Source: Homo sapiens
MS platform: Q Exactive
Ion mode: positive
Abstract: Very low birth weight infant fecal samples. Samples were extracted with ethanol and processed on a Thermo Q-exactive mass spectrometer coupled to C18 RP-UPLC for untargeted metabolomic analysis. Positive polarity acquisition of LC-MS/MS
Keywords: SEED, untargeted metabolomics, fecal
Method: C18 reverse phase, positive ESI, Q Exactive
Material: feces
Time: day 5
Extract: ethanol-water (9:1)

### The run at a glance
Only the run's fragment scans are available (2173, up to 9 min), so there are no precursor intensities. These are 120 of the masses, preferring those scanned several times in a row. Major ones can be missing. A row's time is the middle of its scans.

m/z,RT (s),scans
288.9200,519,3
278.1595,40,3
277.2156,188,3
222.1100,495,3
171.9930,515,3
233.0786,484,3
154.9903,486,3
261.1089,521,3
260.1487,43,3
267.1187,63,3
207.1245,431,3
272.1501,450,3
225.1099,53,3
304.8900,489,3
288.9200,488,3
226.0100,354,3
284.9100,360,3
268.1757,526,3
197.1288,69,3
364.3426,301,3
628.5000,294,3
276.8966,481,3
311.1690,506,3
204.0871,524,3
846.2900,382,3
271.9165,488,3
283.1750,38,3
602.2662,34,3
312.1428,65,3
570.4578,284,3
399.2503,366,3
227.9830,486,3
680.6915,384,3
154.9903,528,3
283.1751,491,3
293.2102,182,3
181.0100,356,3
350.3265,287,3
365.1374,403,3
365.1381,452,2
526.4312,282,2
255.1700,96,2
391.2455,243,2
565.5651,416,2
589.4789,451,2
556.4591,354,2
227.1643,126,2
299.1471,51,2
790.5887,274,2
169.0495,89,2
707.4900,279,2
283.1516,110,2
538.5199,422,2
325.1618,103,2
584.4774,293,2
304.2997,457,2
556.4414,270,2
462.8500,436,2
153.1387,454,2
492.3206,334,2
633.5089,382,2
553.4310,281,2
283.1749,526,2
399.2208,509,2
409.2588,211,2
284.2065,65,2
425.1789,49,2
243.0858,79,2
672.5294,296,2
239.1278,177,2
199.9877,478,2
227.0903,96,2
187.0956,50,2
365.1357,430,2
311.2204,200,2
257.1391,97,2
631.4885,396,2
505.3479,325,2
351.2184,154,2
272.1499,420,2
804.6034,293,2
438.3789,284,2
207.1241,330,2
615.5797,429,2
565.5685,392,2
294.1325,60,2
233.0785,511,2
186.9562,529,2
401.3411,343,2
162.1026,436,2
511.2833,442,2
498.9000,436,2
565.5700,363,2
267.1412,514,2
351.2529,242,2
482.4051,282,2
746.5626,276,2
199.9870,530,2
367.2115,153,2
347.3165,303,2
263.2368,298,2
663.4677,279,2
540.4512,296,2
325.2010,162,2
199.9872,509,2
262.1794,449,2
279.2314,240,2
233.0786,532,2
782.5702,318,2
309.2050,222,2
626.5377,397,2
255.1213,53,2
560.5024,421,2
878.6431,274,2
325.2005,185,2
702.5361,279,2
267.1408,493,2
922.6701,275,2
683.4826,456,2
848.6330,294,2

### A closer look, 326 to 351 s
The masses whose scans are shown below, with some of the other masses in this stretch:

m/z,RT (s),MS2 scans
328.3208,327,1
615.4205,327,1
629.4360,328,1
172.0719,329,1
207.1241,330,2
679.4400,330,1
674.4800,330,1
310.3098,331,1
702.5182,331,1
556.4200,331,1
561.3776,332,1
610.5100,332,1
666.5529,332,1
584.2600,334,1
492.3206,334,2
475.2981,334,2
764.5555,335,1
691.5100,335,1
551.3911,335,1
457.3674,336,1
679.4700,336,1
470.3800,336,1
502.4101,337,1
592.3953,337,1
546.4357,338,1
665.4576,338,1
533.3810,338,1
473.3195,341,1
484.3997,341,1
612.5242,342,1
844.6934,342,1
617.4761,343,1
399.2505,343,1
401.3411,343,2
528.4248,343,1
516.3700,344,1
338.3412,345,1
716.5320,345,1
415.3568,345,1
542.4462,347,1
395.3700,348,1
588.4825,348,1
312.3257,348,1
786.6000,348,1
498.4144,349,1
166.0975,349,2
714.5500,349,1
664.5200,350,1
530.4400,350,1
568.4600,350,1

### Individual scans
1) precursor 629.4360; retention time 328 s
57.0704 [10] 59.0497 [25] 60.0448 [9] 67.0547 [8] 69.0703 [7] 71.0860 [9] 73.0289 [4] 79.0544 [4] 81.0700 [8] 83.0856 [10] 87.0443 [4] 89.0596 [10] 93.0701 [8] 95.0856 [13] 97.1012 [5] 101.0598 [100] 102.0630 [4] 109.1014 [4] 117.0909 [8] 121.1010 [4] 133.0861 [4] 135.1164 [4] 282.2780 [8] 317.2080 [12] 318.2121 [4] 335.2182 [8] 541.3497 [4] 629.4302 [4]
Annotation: Low-mass fragments fit 95.0856 C7H11+, 93.0701 C7H9+, 89.0596 C4H9O2+, 83.0856 C6H11+, 81.0700 C6H9+, 71.0860 C5H11+, 69.0703 C5H9+, 67.0547 C5H7+, 60.0448 C2H6NO+, 59.0497 C3H7O+, 57.0704 C4H9+. Tentative formulas, best first: C33H61N2O9+, score 0.11.

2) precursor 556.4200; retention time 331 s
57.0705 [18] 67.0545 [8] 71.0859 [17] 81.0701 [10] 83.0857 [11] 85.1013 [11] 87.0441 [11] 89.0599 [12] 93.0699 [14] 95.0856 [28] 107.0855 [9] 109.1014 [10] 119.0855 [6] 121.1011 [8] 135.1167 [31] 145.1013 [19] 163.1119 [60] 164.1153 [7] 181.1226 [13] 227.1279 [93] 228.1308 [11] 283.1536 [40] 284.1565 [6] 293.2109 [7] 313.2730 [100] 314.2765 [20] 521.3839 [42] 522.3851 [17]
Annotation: Likely formula C31H54O7 ([M+NH4]+, ion C31H58NO7+). Estimated probability 0.99. Class: Glycerolipids.
Peaks:
  57.0705: C4H9+
  67.0545: C5H7+
  71.0859: C5H11+
  81.0701: C6H9+
  83.0857: C6H11+
  85.1013: C6H13+
  87.0441: C4H7O2+
  93.0699: C7H9+
  95.0856: C7H11+
  107.0855: C8H11+
  109.1014: C8H13+
  119.0855: C9H11+
  121.1011: C9H13+
  135.1167: C10H15+
  145.1013: C11H13+
  163.1119: C11H15O+
  181.1226: C11H17O2+
  227.1279: C12H19O4+
  283.1536: C15H23O5+
  293.2109: C18H29O3+
  313.2730: C19H37O3+
  521.3839: C31H53O6+ (loss of H2O + NH3)

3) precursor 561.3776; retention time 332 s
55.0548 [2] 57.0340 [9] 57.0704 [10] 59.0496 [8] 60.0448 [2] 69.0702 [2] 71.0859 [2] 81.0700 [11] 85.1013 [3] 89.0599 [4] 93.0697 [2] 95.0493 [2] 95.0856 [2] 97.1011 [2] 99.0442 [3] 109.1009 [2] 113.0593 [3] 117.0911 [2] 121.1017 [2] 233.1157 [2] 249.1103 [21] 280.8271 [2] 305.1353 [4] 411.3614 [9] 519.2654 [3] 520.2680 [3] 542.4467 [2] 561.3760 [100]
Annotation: Comes out with scan 2, and the two masses fit one molecule, C31H54O7, as [M+NH4]+ there and [M+Na]+ here. So this ion is probably C31H54NaO7+.
Peaks:
  55.0548: C4H7+
  57.0340: C3H5O+
  57.0704: C4H9+
  59.0496: C3H7O+
  69.0702: C5H9+
  71.0859: C5H11+
  81.0700: C6H9+
  85.1013: C6H13+
  93.0697: C7H9+
  95.0493: C6H7O+
  95.0856: C7H11+
  97.1011: C7H13+
  99.0442: C5H7O2+
  109.1009: C8H13+
  113.0593: C6H9O2+
  117.0911: C6H13O2+
  121.1017: C9H13+
  249.1103: C12H18NaO4+
  305.1353: C15H22NaO5+
  561.3760: precursor

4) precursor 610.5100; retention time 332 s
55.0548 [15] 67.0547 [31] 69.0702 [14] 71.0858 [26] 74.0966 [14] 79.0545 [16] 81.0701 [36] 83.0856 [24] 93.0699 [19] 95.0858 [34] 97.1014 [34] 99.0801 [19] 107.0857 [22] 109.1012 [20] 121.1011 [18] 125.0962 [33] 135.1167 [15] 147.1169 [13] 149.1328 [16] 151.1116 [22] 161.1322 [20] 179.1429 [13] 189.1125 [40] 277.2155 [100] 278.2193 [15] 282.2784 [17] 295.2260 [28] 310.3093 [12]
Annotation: Low-mass fragments fit 161.1322 C12H17+, 149.1328 C11H17+, 147.1169 C11H15+, 135.1167 C10H15+, 121.1011 C9H13+, 109.1012 C8H13+, 107.0857 C8H11+, 97.1014 C7H13+, 95.0858 C7H11+, 93.0699 C7H9+, 83.0856 C6H11+, 81.0701 C6H9+, 79.0545 C6H7+, 74.0966 C4H12N+, 71.0858 C5H11+, 69.0702 C5H9+, 67.0547 C5H7+, 55.0548 C4H7+.

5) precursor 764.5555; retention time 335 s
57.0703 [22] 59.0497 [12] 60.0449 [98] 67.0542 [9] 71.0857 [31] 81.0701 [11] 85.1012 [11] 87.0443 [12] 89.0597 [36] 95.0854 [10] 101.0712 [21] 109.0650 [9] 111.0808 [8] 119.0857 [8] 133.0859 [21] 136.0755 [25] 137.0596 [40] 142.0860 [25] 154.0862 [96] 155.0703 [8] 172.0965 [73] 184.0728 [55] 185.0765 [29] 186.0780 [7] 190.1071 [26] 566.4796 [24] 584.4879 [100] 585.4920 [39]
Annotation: Level 3: PC O-36:6 | C44H78NO7P | [M+H]+.
Peaks:
  57.0703: C4H9+
  59.0497: C3H7O+
  60.0449: C2H6NO+
  67.0542: C5H7+
  71.0857: C5H11+
  81.0701: C6H9+
  85.1012: C6H13+
  87.0443: C4H7O2+
  95.0854: C7H11+
  109.0650: C7H9O+
  111.0808: C7H11O+
  119.0857: C9H11+
  136.0755: C8H10NO+
  137.0596: C8H9O2+
  142.0860: C7H12NO2+
  154.0862: C8H12NO2+
  155.0703: C8H11O3+
  172.0965: C8H14NO3+
  184.0728: C5H15NO4P+
  190.1071: C8H16NO4+

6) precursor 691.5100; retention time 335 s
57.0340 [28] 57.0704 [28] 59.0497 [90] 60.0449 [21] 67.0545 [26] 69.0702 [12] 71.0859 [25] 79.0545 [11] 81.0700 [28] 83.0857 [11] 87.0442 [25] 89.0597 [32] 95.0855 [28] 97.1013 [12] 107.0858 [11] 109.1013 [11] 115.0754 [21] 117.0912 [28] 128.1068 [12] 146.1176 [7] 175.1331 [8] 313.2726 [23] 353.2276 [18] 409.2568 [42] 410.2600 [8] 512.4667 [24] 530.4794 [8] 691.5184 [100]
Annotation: Low-mass fragments fit 109.1013 C8H13+, 107.0858 C8H11+, 97.1013 C7H13+, 95.0855 C7H11+, 89.0597 C4H9O2+, 87.0442 C4H7O2+, 83.0857 C6H11+, 81.0700 C6H9+, 79.0545 C6H7+, 71.0859 C5H11+, 69.0702 C5H9+, 67.0545 C5H7+, 60.0449 C2H6NO+, 59.0497 C3H7O+, 57.0704 C4H9+, 57.0340 C3H5O+.

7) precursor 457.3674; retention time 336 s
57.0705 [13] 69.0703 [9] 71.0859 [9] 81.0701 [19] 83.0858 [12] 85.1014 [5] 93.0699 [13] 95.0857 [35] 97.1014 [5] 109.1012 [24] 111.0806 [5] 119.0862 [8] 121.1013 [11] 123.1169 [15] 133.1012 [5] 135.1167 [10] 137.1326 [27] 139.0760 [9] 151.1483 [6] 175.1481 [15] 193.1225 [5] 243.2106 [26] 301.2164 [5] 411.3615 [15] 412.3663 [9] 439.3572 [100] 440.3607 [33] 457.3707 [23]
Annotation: Likely formula C30H48O3 ([M+H]+, ion C30H49O3+). Estimated probability 0.95.
Peaks:
  57.0705: C4H9+
  69.0703: C5H9+
  71.0859: C5H11+
  81.0701: C6H9+
  83.0858: C6H11+
  85.1014: C6H13+
  93.0699: C7H9+
  95.0857: C7H11+
  97.1014: C7H13+
  109.1012: C8H13+
  111.0806: C7H11O+
  119.0862: C9H11+
  121.1013: C9H13+
  123.1169: C9H15+
  133.1012: C10H13+
  135.1167: C10H15+
  137.1326: C10H17+
  139.0760: C8H11O2+
  151.1483: C11H19+
  175.1481: C13H19+
  193.1225: C12H17O2+
  243.2106: C18H27+
  301.2164: C20H29O2+
  411.3615: C29H47O+ (loss of CH2O2)
  439.3572: C30H47O2+ (loss of H2O)
  457.3707: precursor

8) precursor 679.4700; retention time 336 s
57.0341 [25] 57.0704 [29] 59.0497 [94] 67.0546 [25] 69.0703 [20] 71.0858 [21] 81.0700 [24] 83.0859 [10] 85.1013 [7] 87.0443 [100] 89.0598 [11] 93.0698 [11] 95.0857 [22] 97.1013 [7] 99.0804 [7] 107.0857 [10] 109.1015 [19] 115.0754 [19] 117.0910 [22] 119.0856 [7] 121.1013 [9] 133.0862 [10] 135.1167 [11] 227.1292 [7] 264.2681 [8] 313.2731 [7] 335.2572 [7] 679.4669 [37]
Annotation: Low-mass fragments fit 135.1167 C10H15+, 121.1013 C9H13+, 119.0856 C9H11+, 109.1015 C8H13+, 107.0857 C8H11+, 97.1013 C7H13+, 95.0857 C7H11+, 93.0698 C7H9+, 89.0598 C4H9O2+, 87.0443 C4H7O2+, 85.1013 C6H13+, 83.0859 C6H11+, 81.0700 C6H9+, 71.0858 C5H11+, 69.0703 C5H9+, 67.0546 C5H7+, 59.0497 C3H7O+, 57.0704 C4H9+, 57.0341 C3H5O+. Tentative formulas, best first: C46H63O4+, score 0.11.

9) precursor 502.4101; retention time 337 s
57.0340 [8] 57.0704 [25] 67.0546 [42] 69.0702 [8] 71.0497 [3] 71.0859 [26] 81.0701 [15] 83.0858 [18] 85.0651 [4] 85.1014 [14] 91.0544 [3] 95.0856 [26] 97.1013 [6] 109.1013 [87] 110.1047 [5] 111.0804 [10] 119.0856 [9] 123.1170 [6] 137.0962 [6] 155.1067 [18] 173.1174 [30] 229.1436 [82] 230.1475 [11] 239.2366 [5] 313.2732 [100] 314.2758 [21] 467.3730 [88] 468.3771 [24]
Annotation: Tentative composition C28H56NO6+.
Peaks:
  57.0340: C3H5O+
  57.0704: C4H9+
  67.0546: C5H7+
  69.0702: C5H9+
  71.0859: C5H11+
  81.0701: C6H9+
  83.0858: C6H11+
  85.1014: C6H13+
  95.0856: C7H11+
  97.1013: C7H13+
  109.1013: C8H13+
  111.0804: C7H11O+
  119.0856: C9H11+
  123.1170: C9H15+
  137.0962: C9H13O+
  155.1067: C9H15O2+
  173.1174: C9H17O3+
  229.1436: C12H21O4+
  239.2366: C16H31O+
  313.2732: C19H37O3+
  467.3730: C28H51O5+ (loss of H2O + NH3)

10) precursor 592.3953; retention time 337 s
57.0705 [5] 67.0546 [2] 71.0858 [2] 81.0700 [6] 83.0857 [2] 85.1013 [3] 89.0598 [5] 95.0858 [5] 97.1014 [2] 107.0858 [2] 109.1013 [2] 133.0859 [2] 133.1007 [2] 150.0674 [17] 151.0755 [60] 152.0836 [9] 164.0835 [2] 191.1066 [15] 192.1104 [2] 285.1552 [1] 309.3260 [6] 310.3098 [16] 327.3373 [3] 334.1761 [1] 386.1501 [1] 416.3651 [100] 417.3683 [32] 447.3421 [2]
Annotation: Mass differences fit C6H8O6 to 416.3651. Low-mass fragments fit 81.0700 C6H9+, 57.0705 C4H9+. Tentative formulas, best first: C32H54N3O7+, score 0.14.

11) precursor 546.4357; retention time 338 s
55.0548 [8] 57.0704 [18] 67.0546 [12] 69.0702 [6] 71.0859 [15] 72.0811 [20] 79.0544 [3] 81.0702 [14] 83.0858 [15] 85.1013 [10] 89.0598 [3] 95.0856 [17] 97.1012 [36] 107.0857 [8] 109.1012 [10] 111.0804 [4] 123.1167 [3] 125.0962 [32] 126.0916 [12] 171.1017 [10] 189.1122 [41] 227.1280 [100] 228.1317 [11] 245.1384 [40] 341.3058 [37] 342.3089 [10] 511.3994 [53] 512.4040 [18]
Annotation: Ion formula C30H60NO7+; adduct and structure open. Estimated probability 0.99. Class: Glycerolipids.
Peaks:
  55.0548: C4H7+
  57.0704: C4H9+
  67.0546: C5H7+
  69.0702: C5H9+
  71.0859: C5H11+
  81.0702: C6H9+
  83.0858: C6H11+
  85.1013: C6H13+
  95.0856: C7H11+
  97.1012: C7H13+
  107.0857: C8H11+
  109.1012: C8H13+
  125.0962: C8H13O+
  171.1017: C9H15O3+
  189.1122: C9H17O4+
  227.1280: C12H19O4+
  245.1384: C12H21O5+
  341.3058: C21H41O3+
  511.3994: C30H55O6+ (loss of H2O + NH3)

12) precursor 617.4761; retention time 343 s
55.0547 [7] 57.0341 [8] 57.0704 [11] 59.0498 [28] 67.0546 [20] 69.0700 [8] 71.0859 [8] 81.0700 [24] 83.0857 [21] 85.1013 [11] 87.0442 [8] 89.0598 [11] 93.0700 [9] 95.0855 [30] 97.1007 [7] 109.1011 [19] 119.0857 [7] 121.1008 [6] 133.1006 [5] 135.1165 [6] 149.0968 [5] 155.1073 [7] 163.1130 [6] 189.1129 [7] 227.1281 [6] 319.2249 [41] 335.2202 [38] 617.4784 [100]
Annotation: Tentative composition C36H66NaO6+.
Peaks:
  55.0547: C4H7+
  57.0341: C3H5O+
  57.0704: C4H9+
  59.0498: C3H7O+
  67.0546: C5H7+
  69.0700: C5H9+
  71.0859: C5H11+
  81.0700: C6H9+
  83.0857: C6H11+
  85.1013: C6H13+
  87.0442: C4H7O2+
  93.0700: C7H9+
  95.0855: C7H11+
  97.1007: C7H13+
  109.1011: C8H13+
  119.0857: C9H11+
  121.1008: C9H13+
  133.1006: C10H13+
  135.1165: C10H15+
  149.0968: C10H13O+
  155.1073: C9H15O2+
  163.1130: C11H15O+
  189.1129: C9H17O4+
  227.1281: C12H19O4+
  617.4784: precursor

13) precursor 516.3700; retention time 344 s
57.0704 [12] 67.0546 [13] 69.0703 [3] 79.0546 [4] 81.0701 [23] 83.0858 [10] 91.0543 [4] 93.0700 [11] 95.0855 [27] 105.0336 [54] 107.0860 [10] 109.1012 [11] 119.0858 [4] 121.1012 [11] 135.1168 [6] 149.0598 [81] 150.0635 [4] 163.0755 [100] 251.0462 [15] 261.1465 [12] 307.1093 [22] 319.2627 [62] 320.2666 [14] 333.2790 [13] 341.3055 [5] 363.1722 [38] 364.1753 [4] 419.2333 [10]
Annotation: Low-mass fragments fit 135.1168 C10H15+, 121.1012 C9H13+, 109.1012 C8H13+, 107.0860 C8H11+, 95.0855 C7H11+, 93.0700 C7H9+, 83.0858 C6H11+, 81.0701 C6H9+, 67.0546 C5H7+, 57.0704 C4H9+.

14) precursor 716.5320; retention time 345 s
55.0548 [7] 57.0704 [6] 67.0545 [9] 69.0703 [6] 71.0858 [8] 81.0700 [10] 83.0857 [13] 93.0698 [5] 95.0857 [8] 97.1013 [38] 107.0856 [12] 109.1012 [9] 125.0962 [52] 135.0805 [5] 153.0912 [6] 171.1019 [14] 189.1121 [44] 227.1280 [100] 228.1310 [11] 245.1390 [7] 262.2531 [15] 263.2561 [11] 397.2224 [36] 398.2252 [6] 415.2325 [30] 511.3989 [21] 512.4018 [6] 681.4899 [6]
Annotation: Tentative composition C39H74NO10+.
Peaks:
  55.0548: C4H7+
  57.0704: C4H9+
  67.0545: C5H7+
  69.0703: C5H9+
  71.0858: C5H11+
  81.0700: C6H9+
  83.0857: C6H11+
  93.0698: C7H9+
  95.0857: C7H11+
  97.1013: C7H13+
  107.0856: C8H11+
  109.1012: C8H13+
  125.0962: C8H13O+
  135.0805: C9H11O+
  153.0912: C9H13O2+
  171.1019: C9H15O3+
  189.1121: C9H17O4+
  227.1280: C12H19O4+
  245.1390: C12H21O5+
  262.2531: C18H32N+
  415.2325: C21H35O8+
  511.3989: C30H55O6+
  681.4899: C39H69O9+ (loss of H2O + NH3)

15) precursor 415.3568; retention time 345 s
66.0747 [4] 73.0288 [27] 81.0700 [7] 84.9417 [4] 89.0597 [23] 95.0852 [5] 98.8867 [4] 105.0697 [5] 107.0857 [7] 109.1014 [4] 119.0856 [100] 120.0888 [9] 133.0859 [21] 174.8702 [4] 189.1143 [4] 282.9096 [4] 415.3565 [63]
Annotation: Tentative composition C28H47O2+. Estimated probability 0.66.
Peaks:
  73.0288: C3H5O2+
  81.0700: C6H9+
  95.0852: C7H11+
  105.0697: C8H9+
  107.0857: C8H11+
  109.1014: C8H13+
  119.0856: C9H11+
  415.3565: precursor

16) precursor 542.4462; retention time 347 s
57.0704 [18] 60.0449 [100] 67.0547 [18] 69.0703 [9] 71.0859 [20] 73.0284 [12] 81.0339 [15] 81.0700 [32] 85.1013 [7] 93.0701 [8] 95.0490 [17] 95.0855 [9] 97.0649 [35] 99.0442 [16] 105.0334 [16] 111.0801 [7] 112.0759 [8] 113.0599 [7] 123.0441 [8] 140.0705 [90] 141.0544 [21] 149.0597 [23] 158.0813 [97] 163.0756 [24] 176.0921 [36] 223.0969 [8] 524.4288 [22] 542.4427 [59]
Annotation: Low-mass fragments fit 95.0855 C7H11+, 93.0701 C7H9+, 85.1013 C6H13+, 81.0700 C6H9+, 73.0284 C3H5O2+, 71.0859 C5H11+, 69.0703 C5H9+, 67.0547 C5H7+, 60.0449 C2H6NO+, 57.0704 C4H9+.

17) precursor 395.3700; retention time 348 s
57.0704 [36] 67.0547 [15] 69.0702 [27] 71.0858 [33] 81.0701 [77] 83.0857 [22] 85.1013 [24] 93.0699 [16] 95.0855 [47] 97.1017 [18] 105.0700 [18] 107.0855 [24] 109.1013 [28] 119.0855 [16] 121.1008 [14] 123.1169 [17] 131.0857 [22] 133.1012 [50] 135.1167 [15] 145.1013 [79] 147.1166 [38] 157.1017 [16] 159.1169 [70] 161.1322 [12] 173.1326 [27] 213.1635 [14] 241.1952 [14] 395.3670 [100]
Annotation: Likely formula C29H50O2 ([M+H-2H2O]+, ion C29H47+). Estimated probability 0.86.
Peaks:
  57.0704: C4H9+
  67.0547: C5H7+
  69.0702: C5H9+
  71.0858: C5H11+
  81.0701: C6H9+
  83.0857: C6H11+
  85.1013: C6H13+
  93.0699: C7H9+
  95.0855: C7H11+
  97.1017: C7H13+
  105.0700: C8H9+
  107.0855: C8H11+
  109.1013: C8H13+
  119.0855: C9H11+
  121.1008: C9H13+
  123.1169: C9H15+
  131.0857: C10H11+
  133.1012: C10H13+
  135.1167: C10H15+
  145.1013: C11H13+
  147.1166: C11H15+
  157.1017: C12H13+
  159.1169: C12H15+
  161.1322: C12H17+
  173.1326: C13H17+
  213.1635: C16H21+
  241.1952: C18H25+
  395.3670: precursor

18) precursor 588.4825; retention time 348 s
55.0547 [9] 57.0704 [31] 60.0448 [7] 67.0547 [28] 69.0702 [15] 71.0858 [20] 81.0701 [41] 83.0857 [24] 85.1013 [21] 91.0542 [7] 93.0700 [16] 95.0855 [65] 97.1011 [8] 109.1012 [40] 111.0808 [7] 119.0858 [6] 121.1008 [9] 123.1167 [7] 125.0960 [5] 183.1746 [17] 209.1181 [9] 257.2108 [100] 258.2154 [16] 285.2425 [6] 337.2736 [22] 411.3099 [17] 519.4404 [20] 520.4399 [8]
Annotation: Tentative composition C33H66NO7+.
Peaks:
  55.0547: C4H7+
  57.0704: C4H9+
  67.0547: C5H7+
  69.0702: C5H9+
  71.0858: C5H11+
  81.0701: C6H9+
  83.0857: C6H11+
  85.1013: C6H13+
  91.0542: C7H7+
  93.0700: C7H9+
  95.0855: C7H11+
  97.1011: C7H13+
  109.1012: C8H13+
  111.0808: C7H11O+
  119.0858: C9H11+
  121.1008: C9H13+
  123.1167: C9H15+
  125.0960: C8H13O+
  183.1746: C12H23O+
  209.1181: C12H17O3+
  257.2108: C15H29O3+
  285.2425: C17H33O3+
  520.4399: C32H58NO4+

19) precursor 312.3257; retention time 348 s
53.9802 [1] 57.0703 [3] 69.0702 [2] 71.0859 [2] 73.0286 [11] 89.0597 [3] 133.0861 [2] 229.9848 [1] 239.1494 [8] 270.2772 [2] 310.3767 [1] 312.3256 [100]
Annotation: Tentative composition C20H42NO+. May be an in-source fragment.

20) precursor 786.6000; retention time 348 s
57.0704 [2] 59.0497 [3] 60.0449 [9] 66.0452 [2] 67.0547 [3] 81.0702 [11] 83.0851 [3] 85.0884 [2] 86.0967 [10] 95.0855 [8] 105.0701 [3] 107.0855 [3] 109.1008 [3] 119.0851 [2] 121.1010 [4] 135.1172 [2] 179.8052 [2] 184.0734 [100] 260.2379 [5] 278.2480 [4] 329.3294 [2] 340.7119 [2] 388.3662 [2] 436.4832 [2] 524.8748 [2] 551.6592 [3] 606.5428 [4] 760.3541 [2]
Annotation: PC 36:2, C44H84NO8P, [M+H]+; phosphatidylcholine by its class-specific fragments.
Peaks:
  60.0449: C2H6NO+
  81.0702: C6H9+
  86.0967: C5H12N+
  95.0855: C7H11+
  184.0734: C5H15NO4P+
  260.2379: C18H30N+
  278.2480: C18H32NO+
  606.5428: C38H72NO4+

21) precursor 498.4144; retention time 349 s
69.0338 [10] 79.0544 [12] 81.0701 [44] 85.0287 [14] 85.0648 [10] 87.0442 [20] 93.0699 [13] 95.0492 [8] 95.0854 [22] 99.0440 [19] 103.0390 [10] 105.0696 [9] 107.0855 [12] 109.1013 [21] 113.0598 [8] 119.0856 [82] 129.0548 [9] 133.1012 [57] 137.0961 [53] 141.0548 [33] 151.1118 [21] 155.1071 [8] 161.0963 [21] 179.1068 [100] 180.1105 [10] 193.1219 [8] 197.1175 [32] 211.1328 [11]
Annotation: Tentative composition C29H56NO5+. This ion alone may not settle the call. Estimated probability 0.70.
Peaks:
  69.0338: C4H5O+
  79.0544: C6H7+
  81.0701: C6H9+
  85.0287: C4H5O2+
  85.0648: C5H9O+
  87.0442: C4H7O2+
  93.0699: C7H9+
  95.0492: C6H7O+
  95.0854: C7H11+
  99.0440: C5H7O2+
  103.0390: C4H7O3+
  105.0696: C8H9+
  107.0855: C8H11+
  109.1013: C8H13+
  113.0598: C6H9O2+
  119.0856: C9H11+
  129.0548: C6H9O3+
  133.1012: C10H13+
  137.0961: C9H13O+
  141.0548: C7H9O3+
  151.1118: C10H15O+
  155.1071: C9H15O2+
  161.0963: C11H13O+
  179.1068: C11H15O2+
  193.1219: C12H17O2+
  197.1175: C11H17O3+
  211.1328: C12H19O3+

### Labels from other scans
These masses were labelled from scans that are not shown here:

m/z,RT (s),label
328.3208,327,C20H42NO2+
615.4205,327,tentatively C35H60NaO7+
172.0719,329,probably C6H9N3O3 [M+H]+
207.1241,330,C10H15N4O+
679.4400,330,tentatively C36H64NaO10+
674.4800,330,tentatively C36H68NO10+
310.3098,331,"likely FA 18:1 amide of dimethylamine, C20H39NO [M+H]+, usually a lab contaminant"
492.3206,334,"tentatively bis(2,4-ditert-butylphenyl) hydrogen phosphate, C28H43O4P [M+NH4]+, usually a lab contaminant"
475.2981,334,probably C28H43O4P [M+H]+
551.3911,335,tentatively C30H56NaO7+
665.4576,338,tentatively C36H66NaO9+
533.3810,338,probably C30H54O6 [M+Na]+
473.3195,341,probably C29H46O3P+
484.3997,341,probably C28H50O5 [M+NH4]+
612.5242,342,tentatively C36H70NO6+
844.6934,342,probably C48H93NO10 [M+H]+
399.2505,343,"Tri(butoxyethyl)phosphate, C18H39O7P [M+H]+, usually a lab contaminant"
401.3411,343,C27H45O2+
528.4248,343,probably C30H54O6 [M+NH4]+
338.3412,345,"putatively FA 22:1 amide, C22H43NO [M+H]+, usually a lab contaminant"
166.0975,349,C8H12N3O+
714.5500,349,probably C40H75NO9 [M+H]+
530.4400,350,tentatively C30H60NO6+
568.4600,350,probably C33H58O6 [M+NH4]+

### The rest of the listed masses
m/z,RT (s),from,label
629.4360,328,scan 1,unassigned
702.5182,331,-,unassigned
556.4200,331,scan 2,probably C31H54O7 [M+NH4]+
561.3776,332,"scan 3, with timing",probably [M+Na]+ of the molecule that gives 556.4200 (C31H54O7)
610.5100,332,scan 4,unassigned
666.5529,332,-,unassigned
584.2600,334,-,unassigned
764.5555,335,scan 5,"PC O-36:6, C44H78NO7P [M+H]+"
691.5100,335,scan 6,unassigned
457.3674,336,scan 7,probably C30H48O3 [M+H]+
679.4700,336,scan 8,unassigned
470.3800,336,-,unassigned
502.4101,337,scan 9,tentatively C28H56NO6+
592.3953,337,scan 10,unassigned
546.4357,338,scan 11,C30H60NO7+
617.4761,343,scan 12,tentatively C36H66NaO6+
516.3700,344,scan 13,unassigned
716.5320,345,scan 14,tentatively C39H74NO10+
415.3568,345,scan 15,tentatively C28H47O2+
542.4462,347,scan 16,unassigned
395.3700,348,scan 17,probably C29H50O2 [M+H-2H2O]+
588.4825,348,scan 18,tentatively C33H66NO7+
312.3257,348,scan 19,tentatively C20H42NO+
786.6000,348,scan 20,"PC 36:2, C44H84NO8P [M+H]+"
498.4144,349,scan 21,tentatively C29H56NO5+
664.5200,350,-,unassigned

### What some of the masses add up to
- At 331 s, 2 masses probably come from one molecule, C31H54O7: 556.4200 [M+NH4]+ and 561.3776 [M+Na]+.